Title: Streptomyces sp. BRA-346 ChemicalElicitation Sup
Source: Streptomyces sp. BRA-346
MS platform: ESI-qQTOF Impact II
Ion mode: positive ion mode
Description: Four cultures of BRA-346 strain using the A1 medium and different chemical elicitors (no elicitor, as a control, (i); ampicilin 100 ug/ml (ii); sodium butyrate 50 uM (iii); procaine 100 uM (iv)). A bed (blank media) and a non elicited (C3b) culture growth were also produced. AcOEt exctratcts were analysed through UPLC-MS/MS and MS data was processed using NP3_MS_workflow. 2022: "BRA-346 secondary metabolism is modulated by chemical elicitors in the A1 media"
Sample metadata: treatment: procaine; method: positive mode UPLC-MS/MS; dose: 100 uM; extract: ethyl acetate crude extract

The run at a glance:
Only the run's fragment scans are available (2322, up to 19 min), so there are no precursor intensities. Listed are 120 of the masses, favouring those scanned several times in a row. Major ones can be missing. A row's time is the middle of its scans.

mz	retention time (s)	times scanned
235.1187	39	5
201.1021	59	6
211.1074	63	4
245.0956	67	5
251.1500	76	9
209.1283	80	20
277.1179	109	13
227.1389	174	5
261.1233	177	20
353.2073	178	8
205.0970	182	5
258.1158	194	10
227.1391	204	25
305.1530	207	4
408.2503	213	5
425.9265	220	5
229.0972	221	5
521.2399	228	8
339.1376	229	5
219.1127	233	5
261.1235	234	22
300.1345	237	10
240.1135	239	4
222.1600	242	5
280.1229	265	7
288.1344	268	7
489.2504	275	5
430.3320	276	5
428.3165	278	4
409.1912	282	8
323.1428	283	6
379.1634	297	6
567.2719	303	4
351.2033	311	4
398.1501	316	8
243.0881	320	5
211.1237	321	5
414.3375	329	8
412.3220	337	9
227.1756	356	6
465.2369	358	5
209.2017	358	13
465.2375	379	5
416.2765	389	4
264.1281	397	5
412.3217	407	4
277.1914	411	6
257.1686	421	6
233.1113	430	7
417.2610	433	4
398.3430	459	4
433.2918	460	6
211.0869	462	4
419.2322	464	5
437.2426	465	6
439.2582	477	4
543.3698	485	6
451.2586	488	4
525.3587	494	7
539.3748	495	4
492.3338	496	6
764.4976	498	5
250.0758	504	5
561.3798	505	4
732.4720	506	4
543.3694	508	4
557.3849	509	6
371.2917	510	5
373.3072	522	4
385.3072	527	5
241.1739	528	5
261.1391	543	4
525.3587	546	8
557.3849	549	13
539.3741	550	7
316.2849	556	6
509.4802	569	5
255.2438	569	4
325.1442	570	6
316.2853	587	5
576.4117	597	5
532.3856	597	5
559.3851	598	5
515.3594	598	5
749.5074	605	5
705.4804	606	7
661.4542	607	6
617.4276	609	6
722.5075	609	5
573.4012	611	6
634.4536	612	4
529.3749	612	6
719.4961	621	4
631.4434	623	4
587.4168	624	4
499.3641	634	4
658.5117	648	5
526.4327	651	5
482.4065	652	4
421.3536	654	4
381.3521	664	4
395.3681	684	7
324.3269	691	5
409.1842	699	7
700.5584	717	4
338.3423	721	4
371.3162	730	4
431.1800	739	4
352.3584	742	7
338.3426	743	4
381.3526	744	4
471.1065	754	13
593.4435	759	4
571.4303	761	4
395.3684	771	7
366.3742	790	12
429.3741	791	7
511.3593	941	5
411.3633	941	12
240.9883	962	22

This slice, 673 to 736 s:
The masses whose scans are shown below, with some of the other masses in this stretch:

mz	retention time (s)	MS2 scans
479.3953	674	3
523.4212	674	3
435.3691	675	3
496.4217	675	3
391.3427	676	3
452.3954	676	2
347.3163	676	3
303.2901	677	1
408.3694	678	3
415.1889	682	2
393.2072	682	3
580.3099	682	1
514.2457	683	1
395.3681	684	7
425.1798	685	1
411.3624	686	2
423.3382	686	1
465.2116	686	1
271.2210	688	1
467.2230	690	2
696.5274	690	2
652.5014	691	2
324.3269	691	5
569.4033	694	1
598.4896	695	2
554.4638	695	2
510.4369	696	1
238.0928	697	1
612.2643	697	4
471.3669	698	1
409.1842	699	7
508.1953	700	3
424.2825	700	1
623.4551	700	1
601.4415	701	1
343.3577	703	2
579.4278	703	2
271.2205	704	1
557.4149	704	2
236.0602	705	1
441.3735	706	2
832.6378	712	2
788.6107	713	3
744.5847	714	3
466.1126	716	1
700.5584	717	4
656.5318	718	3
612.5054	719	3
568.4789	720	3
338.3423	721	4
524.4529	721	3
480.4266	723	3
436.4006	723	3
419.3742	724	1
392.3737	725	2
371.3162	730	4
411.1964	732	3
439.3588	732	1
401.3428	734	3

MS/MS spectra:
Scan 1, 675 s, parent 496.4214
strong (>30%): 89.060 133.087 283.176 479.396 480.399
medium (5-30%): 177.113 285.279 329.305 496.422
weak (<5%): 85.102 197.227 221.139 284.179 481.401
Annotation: [M+NH4]+ of C26H54O7; a weak lead is 3,6,9,12,15,18-Hexaoxadotriacontan-1-ol, CCCCCCCCCCCCCCOCCOCCOCCOCCOCCOCCO or something close to it. Class: Organooxygen compounds.
Peak assignments: 479.396 C26H55O7+ (loss of NH3); 496.422 precursor

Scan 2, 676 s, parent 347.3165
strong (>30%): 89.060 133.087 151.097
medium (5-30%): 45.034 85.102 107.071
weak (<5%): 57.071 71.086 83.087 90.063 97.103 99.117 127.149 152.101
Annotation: [M+H]+ of C20H42O4; probably 2-[2-(2-tetradecoxyethoxy)ethoxy]ethanol, CCCCCCCCCCCCCCOCCOCCOCCO or a near isomer. Class: Organooxygen compounds.
Peak assignments: 45.034 C2H5O+; 57.071 C4H9+; 71.086 C5H11+; 85.102 C6H13+; 107.071 C4H11O3+; 151.097 C6H15O4+

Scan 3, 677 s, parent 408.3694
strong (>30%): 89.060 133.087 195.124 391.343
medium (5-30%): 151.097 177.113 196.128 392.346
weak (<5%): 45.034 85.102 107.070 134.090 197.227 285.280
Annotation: [M+NH4]+ of C22H46O5; a weak lead is 2-[2-[2-(2-tetradecoxyethoxy)ethoxy]ethoxy]ethanol, CCCCCCCCCCCCCCOCCOCCOCCOCCO or something close to it. Class: Organooxygen compounds.
Peak assignments: 85.102 C6H13+; 151.097 C6H15O4+; 195.124 C8H19O5+; 391.343 C22H47O5+ (loss of NH3)

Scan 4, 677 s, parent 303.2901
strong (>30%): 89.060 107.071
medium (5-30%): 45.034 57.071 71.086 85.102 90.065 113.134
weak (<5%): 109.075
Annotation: [M+H]+ of C18H38O3; a weak lead is 2-(2-tetradecoxyethoxy)ethanol, CCCCCCCCCCCCCCOCCOCCO or something close to it. Class: Organooxygen compounds.
Peak assignments: 45.034 C2H5O+; 57.071 C4H9+; 71.086 C5H11+; 85.102 C6H13+; 107.071 C4H11O3+; 113.134 C8H17+

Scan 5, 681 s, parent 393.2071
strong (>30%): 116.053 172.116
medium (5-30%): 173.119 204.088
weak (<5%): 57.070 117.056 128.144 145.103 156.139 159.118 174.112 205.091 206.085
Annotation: Likely formula C18H36N2OS3 ([M+H]+, ion C18H37N2OS3+).
Ranked candidates for C18H36N2OS3 [M+H]+: 0.10 CCCCN(CCCC)C(=O)SSC(=S)N(CCCC)CCCC (in silico); 0.05 CCCCN(CCCC)C(=S)S(=O)C(=S)N(CCCC)CCCC (in silico); 0.85 not listed
Peak assignments: 116.053 C5H10NS+; 156.139 C9H18NO+; 172.116 C9H18NS+; 204.088 C9H18NS2+

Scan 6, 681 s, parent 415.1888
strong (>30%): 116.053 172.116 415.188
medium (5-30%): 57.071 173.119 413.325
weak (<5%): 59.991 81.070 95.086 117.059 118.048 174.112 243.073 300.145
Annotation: Comes out with scan 5, and together they fit one molecule, C18H36N2OS3, as [M+H]+ there and [M+Na]+ here. The ion is then C18H36N2NaOS3+.
Peak assignments: 57.071 C4H9+; 116.053 C5H10NS+; 172.116 C9H18NS+; 415.188 precursor

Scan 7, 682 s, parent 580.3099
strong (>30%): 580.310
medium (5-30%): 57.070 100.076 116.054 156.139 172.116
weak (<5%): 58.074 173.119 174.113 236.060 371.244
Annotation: Candidate ion formulas, none certain: C34H46NO5S+, score 0.78. If C34H46NO5S+: fragment formulas: 236.060 C8H14NO5S+, 174.113 C8H16NO3+, 172.116 C9H18NS+, 156.139 C9H18NO+, 116.054 C5H10NS+, 100.076 C5H10NO+, 57.070 C4H9+.

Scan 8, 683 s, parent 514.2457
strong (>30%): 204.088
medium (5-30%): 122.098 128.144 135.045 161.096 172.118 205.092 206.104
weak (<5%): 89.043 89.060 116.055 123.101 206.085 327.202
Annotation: Fragments with one fitting formula: 128.144 C8H18N+, 122.098 C8H12N+.

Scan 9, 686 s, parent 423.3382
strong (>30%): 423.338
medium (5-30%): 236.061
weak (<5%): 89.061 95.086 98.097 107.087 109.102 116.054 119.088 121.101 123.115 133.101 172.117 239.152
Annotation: Fragments with one fitting formula: 133.101 C10H13+, 109.102 C8H13+, 98.097 C6H12N+, 95.086 C7H11+, 89.061 C4H9O2+.

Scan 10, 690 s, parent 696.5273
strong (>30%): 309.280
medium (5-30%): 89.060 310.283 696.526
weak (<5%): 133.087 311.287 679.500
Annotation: [M+NH4]+ of C36H70O11; a weak lead is CCCCCCCCC=CCCCCCCCC(=O)OCCOCCOCCOCCOCCOCCOCCOCCOCCO or something close to it. Class: Fatty Acyls.
Peak assignments: 89.060 C4H9O2+; 133.087 C6H13O3+; 309.280 C20H37O2+; 696.526 precursor

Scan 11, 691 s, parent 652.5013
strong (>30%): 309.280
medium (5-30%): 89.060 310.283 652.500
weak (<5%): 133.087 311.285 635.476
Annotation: [M+NH4]+ of C34H66O10; a weak lead is CCCCCCCCC=CCCCCCCCC(=O)OCCOCCOCCOCCOCCOCCOCCOCCO or something close to it. Class: Fatty Acyls.
Peak assignments: 309.280 C20H37O2+; 652.500 precursor

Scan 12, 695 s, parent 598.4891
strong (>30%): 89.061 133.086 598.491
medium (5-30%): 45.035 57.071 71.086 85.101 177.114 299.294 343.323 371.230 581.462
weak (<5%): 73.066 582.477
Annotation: [M+NH4]+ of C31H64O9; a weak lead is CCCCCCCCCCCCCCCOCCOCCOCCOCCOCCOCCOCCOCCO or something close to it. Class: Organooxygen compounds.
Peak assignments: 57.071 C4H9+; 71.086 C5H11+; 73.066 C4H9O+; 85.101 C6H13+; 371.230 C16H35O9+; 598.491 precursor

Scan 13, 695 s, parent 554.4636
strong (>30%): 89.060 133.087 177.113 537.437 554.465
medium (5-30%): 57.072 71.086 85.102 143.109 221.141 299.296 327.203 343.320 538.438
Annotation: [M+NH4]+ of C29H60O8; a weak lead is CCCCCCCCCCCCCCCOCCOCCOCCOCCOCCOCCOCCO or something close to it. Class: Organooxygen compounds.
Peak assignments: 71.086 C5H11+; 85.102 C6H13+; 299.296 C19H39O2+; 327.203 C14H31O8+; 554.465 precursor

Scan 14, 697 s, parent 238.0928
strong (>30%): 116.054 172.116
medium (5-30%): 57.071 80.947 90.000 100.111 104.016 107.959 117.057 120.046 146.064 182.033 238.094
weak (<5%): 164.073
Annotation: Candidate ion formulas, none certain: C9H20NO2S2+, score 0.23.

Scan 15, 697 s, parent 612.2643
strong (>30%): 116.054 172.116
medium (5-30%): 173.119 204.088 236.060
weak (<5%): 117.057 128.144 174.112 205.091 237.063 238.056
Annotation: Candidate ion formulas, none certain: C33H42NO8S+, score 0.54. Top candidate: [M+H]+ of C33H41NO8S. If C33H42NO8S+: fragment formulas: 236.060 C8H14NO5S+, 204.088 C8H14NO5+, 172.116 C9H18NS+, 116.054 C5H10NS+.

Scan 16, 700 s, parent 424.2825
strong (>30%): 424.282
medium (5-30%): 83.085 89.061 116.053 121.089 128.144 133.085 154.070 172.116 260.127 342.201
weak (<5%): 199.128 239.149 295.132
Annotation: Fragments with one fitting formula: 128.144 C8H18N+, 89.061 C4H9O2+.

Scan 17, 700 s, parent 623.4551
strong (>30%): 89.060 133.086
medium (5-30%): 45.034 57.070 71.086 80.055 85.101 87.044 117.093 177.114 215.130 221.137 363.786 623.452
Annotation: Fragments with one fitting formula: 133.086 C6H13O3+, 89.060 C4H9O2+, 87.044 C4H7O2+, 71.086 C5H11+, 57.070 C4H9+.

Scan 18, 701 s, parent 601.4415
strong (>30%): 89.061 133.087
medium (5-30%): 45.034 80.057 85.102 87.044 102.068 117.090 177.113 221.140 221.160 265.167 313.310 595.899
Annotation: Fragments with one fitting formula: 133.087 C6H13O3+, 89.061 C4H9O2+, 87.044 C4H7O2+, 85.102 C6H13+, 45.034 C2H5O+.

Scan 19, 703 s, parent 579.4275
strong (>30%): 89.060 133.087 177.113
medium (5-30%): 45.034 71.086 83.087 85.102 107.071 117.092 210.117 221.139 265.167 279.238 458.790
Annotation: Fragments with one fitting formula: 133.087 C6H13O3+, 117.092 C6H13O2+, 107.071 C4H11O3+, 89.060 C4H9O2+, 85.102 C6H13+, 71.086 C5H11+, 45.034 C2H5O+.

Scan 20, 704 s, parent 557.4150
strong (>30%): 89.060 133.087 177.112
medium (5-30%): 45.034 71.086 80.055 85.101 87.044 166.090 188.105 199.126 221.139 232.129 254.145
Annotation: Fragments with one fitting formula: 133.087 C6H13O3+, 89.060 C4H9O2+, 87.044 C4H7O2+, 85.101 C6H13+, 71.086 C5H11+, 45.034 C2H5O+.

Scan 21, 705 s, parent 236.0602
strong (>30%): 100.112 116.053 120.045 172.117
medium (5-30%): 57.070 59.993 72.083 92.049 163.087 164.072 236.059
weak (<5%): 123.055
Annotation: Fragments with one fitting formula: 100.112 C6H14N+, 57.070 C4H9+.

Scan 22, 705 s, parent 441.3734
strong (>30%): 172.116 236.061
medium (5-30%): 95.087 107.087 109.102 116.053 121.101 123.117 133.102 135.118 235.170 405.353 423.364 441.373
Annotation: Likely formula C30H48O2 ([M+H]+, ion C30H49O2+).

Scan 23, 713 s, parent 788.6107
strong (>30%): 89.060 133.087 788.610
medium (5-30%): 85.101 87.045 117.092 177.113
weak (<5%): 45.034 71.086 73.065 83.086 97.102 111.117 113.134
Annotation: [M+NH4]+ of C40H82O13; a weak lead is CCCCCCCCCCCCCCCCOCCOCCOCCOCCOCCOCCOCCOCCOCCOCCOCCOCCO or something close to it. Class: Organooxygen compounds.
Ranked candidates for C40H82O13 [M+NH4]+: 0.38 CCCCCCCCCCCCCCCCOCCOCCOCCOCCOCCOCCOCCOCCOCCOCCOCCOCCO; 0.05 CCCCCCCCC(CCCCCC)COCCOCCOCCOCCOCCOCCOCCOCCOCCOCCOCCOCCO; 0.04 CCCCCCCCCCCCC(CC)COCCOCCOCCOCCOCCOCCOCCOCCOCCOCCOCCOCCO; 0.53 not listed
Peak assignments: 85.101 C6H13+; 87.045 C4H7O2+; 89.060 C4H9O2+; 97.102 C7H13+; 117.092 C6H13O2+; 133.087 C6H13O3+; 177.113 C8H17O4+; 788.610 precursor

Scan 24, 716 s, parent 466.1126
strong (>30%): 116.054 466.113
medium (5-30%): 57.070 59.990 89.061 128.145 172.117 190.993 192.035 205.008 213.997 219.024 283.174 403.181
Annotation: Fragments with one fitting formula: 89.061 C4H9O2+, 57.070 C4H9+.

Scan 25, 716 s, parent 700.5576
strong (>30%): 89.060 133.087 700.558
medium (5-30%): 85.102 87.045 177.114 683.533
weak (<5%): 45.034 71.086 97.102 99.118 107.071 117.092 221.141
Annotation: [M+NH4]+ of C36H74O11; a weak lead is CCCCCCCCCCCCCCCCOCCOCCOCCOCCOCCOCCOCCOCCOCCOCCO or something close to it. Class: Organooxygen compounds.
Peak assignments: 45.034 C2H5O+; 71.086 C5H11+; 85.102 C6H13+; 87.045 C4H7O2+; 89.060 C4H9O2+; 97.102 C7H13+; 117.092 C6H13O2+; 133.087 C6H13O3+; 177.114 C8H17O4+; 683.533 C36H75O11+ (loss of NH3); 700.558 precursor

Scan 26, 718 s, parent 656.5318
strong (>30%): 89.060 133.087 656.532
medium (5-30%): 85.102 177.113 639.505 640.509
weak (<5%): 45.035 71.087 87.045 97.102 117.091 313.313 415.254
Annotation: [M+NH4]+ of C34H70O10; a weak lead is CCCCCCCCCCCCCCCCOCCOCCOCCOCCOCCOCCOCCOCCOCCO or something close to it. Class: Organooxygen compounds.
Peak assignments: 85.102 C6H13+; 97.102 C7H13+; 117.091 C6H13O2+; 313.313 C20H41O2+; 639.505 C34H71O10+ (loss of NH3); 656.532 precursor

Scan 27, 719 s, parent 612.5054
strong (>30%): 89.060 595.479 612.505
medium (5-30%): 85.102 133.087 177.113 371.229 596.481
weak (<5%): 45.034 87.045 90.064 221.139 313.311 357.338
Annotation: Composition C32H70NO9+; not identified further. Class: Organooxygen compounds.
Peak assignments: 45.034 C2H5O+; 85.102 C6H13+; 87.045 C4H7O2+; 313.311 C20H41O2+; 371.229 C16H35O9+; 612.505 precursor

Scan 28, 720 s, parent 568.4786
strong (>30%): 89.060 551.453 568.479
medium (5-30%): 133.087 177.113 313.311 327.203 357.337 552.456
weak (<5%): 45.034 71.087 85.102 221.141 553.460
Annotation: [M+NH4]+ of C30H62O8; a weak lead is CCCCCCCCCCCCCCCCOCCOCCOCCOCCOCCOCCOCCO or something close to it. Class: Organooxygen compounds.
Peak assignments: 85.102 C6H13+; 327.203 C14H31O8+; 551.453 C30H63O8+ (loss of NH3); 568.479 precursor

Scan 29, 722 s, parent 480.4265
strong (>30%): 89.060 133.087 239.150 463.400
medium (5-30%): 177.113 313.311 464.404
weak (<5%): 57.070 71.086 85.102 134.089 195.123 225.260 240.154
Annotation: Likely formula C26H54O6 ([M+NH4]+, ion C26H58NO6+). Class: Organooxygen compounds.
Ranked candidates for C26H54O6 [M+NH4]+: 0.46 2-[2-[2-[2-(2-hexadecoxyethoxy)ethoxy]ethoxy]ethoxy]ethanol, CCCCCCCCCCCCCCCCOCCOCCOCCOCCOCCO; 0.54 not listed
Peak assignments: 71.086 C5H11+; 85.102 C6H13+; 239.150 C10H23O6+

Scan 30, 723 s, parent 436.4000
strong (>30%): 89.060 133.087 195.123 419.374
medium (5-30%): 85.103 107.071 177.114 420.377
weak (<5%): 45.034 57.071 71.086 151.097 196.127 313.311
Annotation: [M+NH4]+ of C24H50O5; probably 2-[2-[2-(2-hexadecoxyethoxy)ethoxy]ethoxy]ethanol, CCCCCCCCCCCCCCCCOCCOCCOCCOCCO or a near isomer. Class: Organooxygen compounds.
Peak assignments: 45.034 C2H5O+; 85.103 C6H13+; 107.071 C4H11O3+; 151.097 C6H15O4+; 195.123 C8H19O5+; 419.374 C24H51O5+ (loss of NH3)

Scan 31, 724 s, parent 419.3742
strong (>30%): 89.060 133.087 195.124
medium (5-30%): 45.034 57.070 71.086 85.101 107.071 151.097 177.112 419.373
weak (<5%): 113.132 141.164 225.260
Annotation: Comes out with scan 30, and the two masses fit one molecule, C24H50O5, as [M+NH4]+ there and [M+H]+ here. [M+H]+ of C24H50O5; probably 2-[2-[2-(2-hexadecoxyethoxy)ethoxy]ethoxy]ethanol, CCCCCCCCCCCCCCCCOCCOCCOCCOCCO or a near isomer. Class: Organooxygen compounds.
Peak assignments: 45.034 C2H5O+; 57.070 C4H9+; 71.086 C5H11+; 85.101 C6H13+; 107.071 C4H11O3+; 151.097 C6H15O4+; 195.124 C8H19O5+; 419.373 precursor

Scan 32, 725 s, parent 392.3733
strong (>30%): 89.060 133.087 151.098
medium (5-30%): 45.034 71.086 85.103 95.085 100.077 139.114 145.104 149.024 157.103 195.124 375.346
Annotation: Fragments with one fitting formula: 151.098 C6H15O4+, 133.087 C6H13O3+, 89.060 C4H9O2+, 71.086 C5H11+.

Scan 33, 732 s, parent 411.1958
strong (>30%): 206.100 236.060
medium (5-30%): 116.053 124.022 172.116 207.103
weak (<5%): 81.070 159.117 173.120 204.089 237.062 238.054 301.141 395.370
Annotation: The ion at 206.100 would be the monomer if this is a proton-bound dimer. Candidate ion formulas, none certain: C20H31N2O5S+, score 0.33.

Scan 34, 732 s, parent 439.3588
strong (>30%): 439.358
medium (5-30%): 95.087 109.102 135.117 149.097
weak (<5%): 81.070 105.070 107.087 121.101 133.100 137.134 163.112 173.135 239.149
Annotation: Likely formula C30H46O2 ([M+H]+, ion C30H47O2+).
Peak assignments: 81.070 C6H9+; 95.087 C7H11+; 105.070 C8H9+; 109.102 C8H13+; 135.117 C10H15+; 137.134 C10H17+; 149.097 C10H13O+; 163.112 C11H15O+; 439.358 precursor

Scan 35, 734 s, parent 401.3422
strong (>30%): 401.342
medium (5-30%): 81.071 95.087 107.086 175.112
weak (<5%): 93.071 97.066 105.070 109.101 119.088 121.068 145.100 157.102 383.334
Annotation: [M+H]+ of C27H44O2; best candidate, uncertain: 7-Oxocholesterol, CC(C)CCCC(C)C1CCC2C3C(=O)C=C4CC(O)CCC4(C)C3CCC12C. Class: Steroids and steroid derivatives.
Ranked candidates for C27H44O2 [M+H]+: 0.59 7-Oxocholesterol, CC(C)CCCC(C)C1CCC2C3C(=O)C=C4CC(O)CCC4(C)C3CCC12C; 0.41 not listed
Peak assignments: 81.071 C6H9+; 93.071 C7H9+; 95.087 C7H11+; 97.066 C6H9O+; 105.070 C8H9+; 107.086 C8H11+; 109.101 C8H13+; 157.102 C12H13+; 175.112 C12H15O+; 383.334 C27H43O+ (loss of H2O); 401.342 precursor

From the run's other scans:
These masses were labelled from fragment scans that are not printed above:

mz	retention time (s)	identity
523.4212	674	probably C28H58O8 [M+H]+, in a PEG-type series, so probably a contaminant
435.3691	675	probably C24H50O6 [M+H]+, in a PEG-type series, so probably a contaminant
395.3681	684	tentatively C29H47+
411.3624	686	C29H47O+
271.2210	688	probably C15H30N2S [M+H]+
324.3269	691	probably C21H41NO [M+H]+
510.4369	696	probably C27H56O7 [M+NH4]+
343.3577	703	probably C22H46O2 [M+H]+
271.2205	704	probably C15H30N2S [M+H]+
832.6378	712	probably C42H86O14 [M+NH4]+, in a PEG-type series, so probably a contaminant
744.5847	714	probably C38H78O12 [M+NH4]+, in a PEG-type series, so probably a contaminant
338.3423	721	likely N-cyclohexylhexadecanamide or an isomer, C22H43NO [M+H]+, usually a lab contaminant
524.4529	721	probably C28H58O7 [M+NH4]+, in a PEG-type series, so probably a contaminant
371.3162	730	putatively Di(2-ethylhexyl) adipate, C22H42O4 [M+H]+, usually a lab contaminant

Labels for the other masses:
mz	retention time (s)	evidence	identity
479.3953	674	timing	probably [M+H]+ of the molecule that gives 496.4217 (tentatively 3,6,9,12,15,18-Hexaoxadotriacontan-1-ol or an isomer), usually a lab contaminant
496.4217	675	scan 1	tentatively 3,6,9,12,15,18-Hexaoxadotriacontan-1-ol or an isomer, C26H54O7 [M+NH4]+, usually a lab contaminant
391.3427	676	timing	probably [M+H]+ of the molecule that gives 408.3694 (C22H46O5), usually a lab contaminant
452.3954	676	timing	probably [M+NH4]+ of the molecule that gives 435.3691 (C24H50O6), in a PEG-type series, so probably a contaminant
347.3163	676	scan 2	likely 2-[2-(2-tetradecoxyethoxy)ethoxy]ethanol or an isomer, C20H42O4 [M+H]+, usually a lab contaminant
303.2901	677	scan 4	tentatively 2-(2-tetradecoxyethoxy)ethanol or an isomer, C18H38O3 [M+H]+, usually a lab contaminant
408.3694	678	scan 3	tentatively 2-[2-[2-(2-tetradecoxyethoxy)ethoxy]ethoxy]ethanol or an isomer, C22H46O5 [M+NH4]+, usually a lab contaminant
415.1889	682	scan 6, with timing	probably [M+Na]+ of the molecule that gives 393.2072 (C18H36N2OS3)
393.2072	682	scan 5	probably C18H36N2OS3 [M+H]+
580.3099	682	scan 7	unknown
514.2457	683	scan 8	unknown
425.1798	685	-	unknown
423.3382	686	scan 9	unknown
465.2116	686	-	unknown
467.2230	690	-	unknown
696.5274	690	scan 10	tentatively CCCCCCCCC=CCCCCCCCC(=O)OCCOCCOCCOCCOCCOCCOCCOCCOCCO or an isomer, C36H70O11 [M+NH4]+, usually a lab contaminant
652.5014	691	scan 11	tentatively CCCCCCCCC=CCCCCCCCC(=O)OCCOCCOCCOCCOCCOCCOCCOCCO or an isomer, C34H66O10 [M+NH4]+, usually a lab contaminant
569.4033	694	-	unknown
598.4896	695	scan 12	tentatively CCCCCCCCCCCCCCCOCCOCCOCCOCCOCCOCCOCCOCCO or an isomer, C31H64O9 [M+NH4]+, usually a lab contaminant
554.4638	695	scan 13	tentatively CCCCCCCCCCCCCCCOCCOCCOCCOCCOCCOCCOCCO or an isomer, C29H60O8 [M+NH4]+, usually a lab contaminant
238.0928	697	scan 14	unknown
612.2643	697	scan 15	unknown
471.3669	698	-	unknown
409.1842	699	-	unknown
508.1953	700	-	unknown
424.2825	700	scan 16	unknown
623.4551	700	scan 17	unknown
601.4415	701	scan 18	unknown
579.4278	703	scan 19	unknown
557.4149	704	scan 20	unknown
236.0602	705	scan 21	unknown
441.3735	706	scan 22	probably C30H48O2 [M+H]+
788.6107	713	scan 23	tentatively CCCCCCCCCCCCCCCCOCCOCCOCCOCCOCCOCCOCCOCCOCCOCCOCCOCCO or an isomer, C40H82O13 [M+NH4]+, usually a lab contaminant
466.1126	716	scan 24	unknown
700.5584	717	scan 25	tentatively CCCCCCCCCCCCCCCCOCCOCCOCCOCCOCCOCCOCCOCCOCCOCCO or an isomer, C36H74O11 [M+NH4]+, usually a lab contaminant
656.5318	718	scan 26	tentatively CCCCCCCCCCCCCCCCOCCOCCOCCOCCOCCOCCOCCOCCOCCO or an isomer, C34H70O10 [M+NH4]+, usually a lab contaminant
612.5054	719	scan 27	C32H70NO9+, in a PEG-type series, so probably a contaminant
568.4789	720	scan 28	tentatively CCCCCCCCCCCCCCCCOCCOCCOCCOCCOCCOCCOCCO or an isomer, C30H62O8 [M+NH4]+, usually a lab contaminant
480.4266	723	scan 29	probably C26H54O6 [M+NH4]+, in a PEG-type series, so probably a contaminant
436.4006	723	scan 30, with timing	probably [M+NH4]+ of the molecule that gives 419.3742 (C24H50O5), usually a lab contaminant
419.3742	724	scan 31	likely 2-[2-[2-(2-hexadecoxyethoxy)ethoxy]ethoxy]ethanol or an isomer, C24H50O5 [M+H]+, usually a lab contaminant
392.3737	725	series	likely a PEG-type polymer or detergent, in a series 44.026 Da apart in neutral mass
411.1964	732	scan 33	unknown
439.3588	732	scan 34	probably C30H46O2 [M+H]+
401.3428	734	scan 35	tentatively 7-Oxocholesterol, C27H44O2 [M+H]+

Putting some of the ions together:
- At 675 s, 2 masses probably come from one molecule, C24H50O6, in a PEG-type series, so probably a contaminant: 435.3691 [M+H]+ and 452.3954 [M+NH4]+.
- At 675 s, 2 masses probably come from one molecule, tentatively 3,6,9,12,15,18-Hexaoxadotriacontan-1-ol or an isomer (C26H54O7), usually a lab contaminant: 496.4217 [M+NH4]+ and 479.3953 [M+H]+.
- At 678 s, 2 masses probably come from one molecule, tentatively 2-[2-[2-(2-tetradecoxyethoxy)ethoxy]ethoxy]ethanol or an isomer (C22H46O5), usually a lab contaminant: 408.3694 [M+NH4]+ and 391.3427 [M+H]+.
- At 682 s, 2 masses probably come from one molecule, C18H36N2OS3: 393.2072 [M+H]+ and 415.1889 [M+Na]+.
- At 724 s, 2 masses probably come from one molecule, likely 2-[2-[2-(2-hexadecoxyethoxy)ethoxy]ethoxy]ethanol or an isomer (C24H50O5), usually a lab contaminant: 419.3742 [M+H]+ and 436.4006 [M+NH4]+.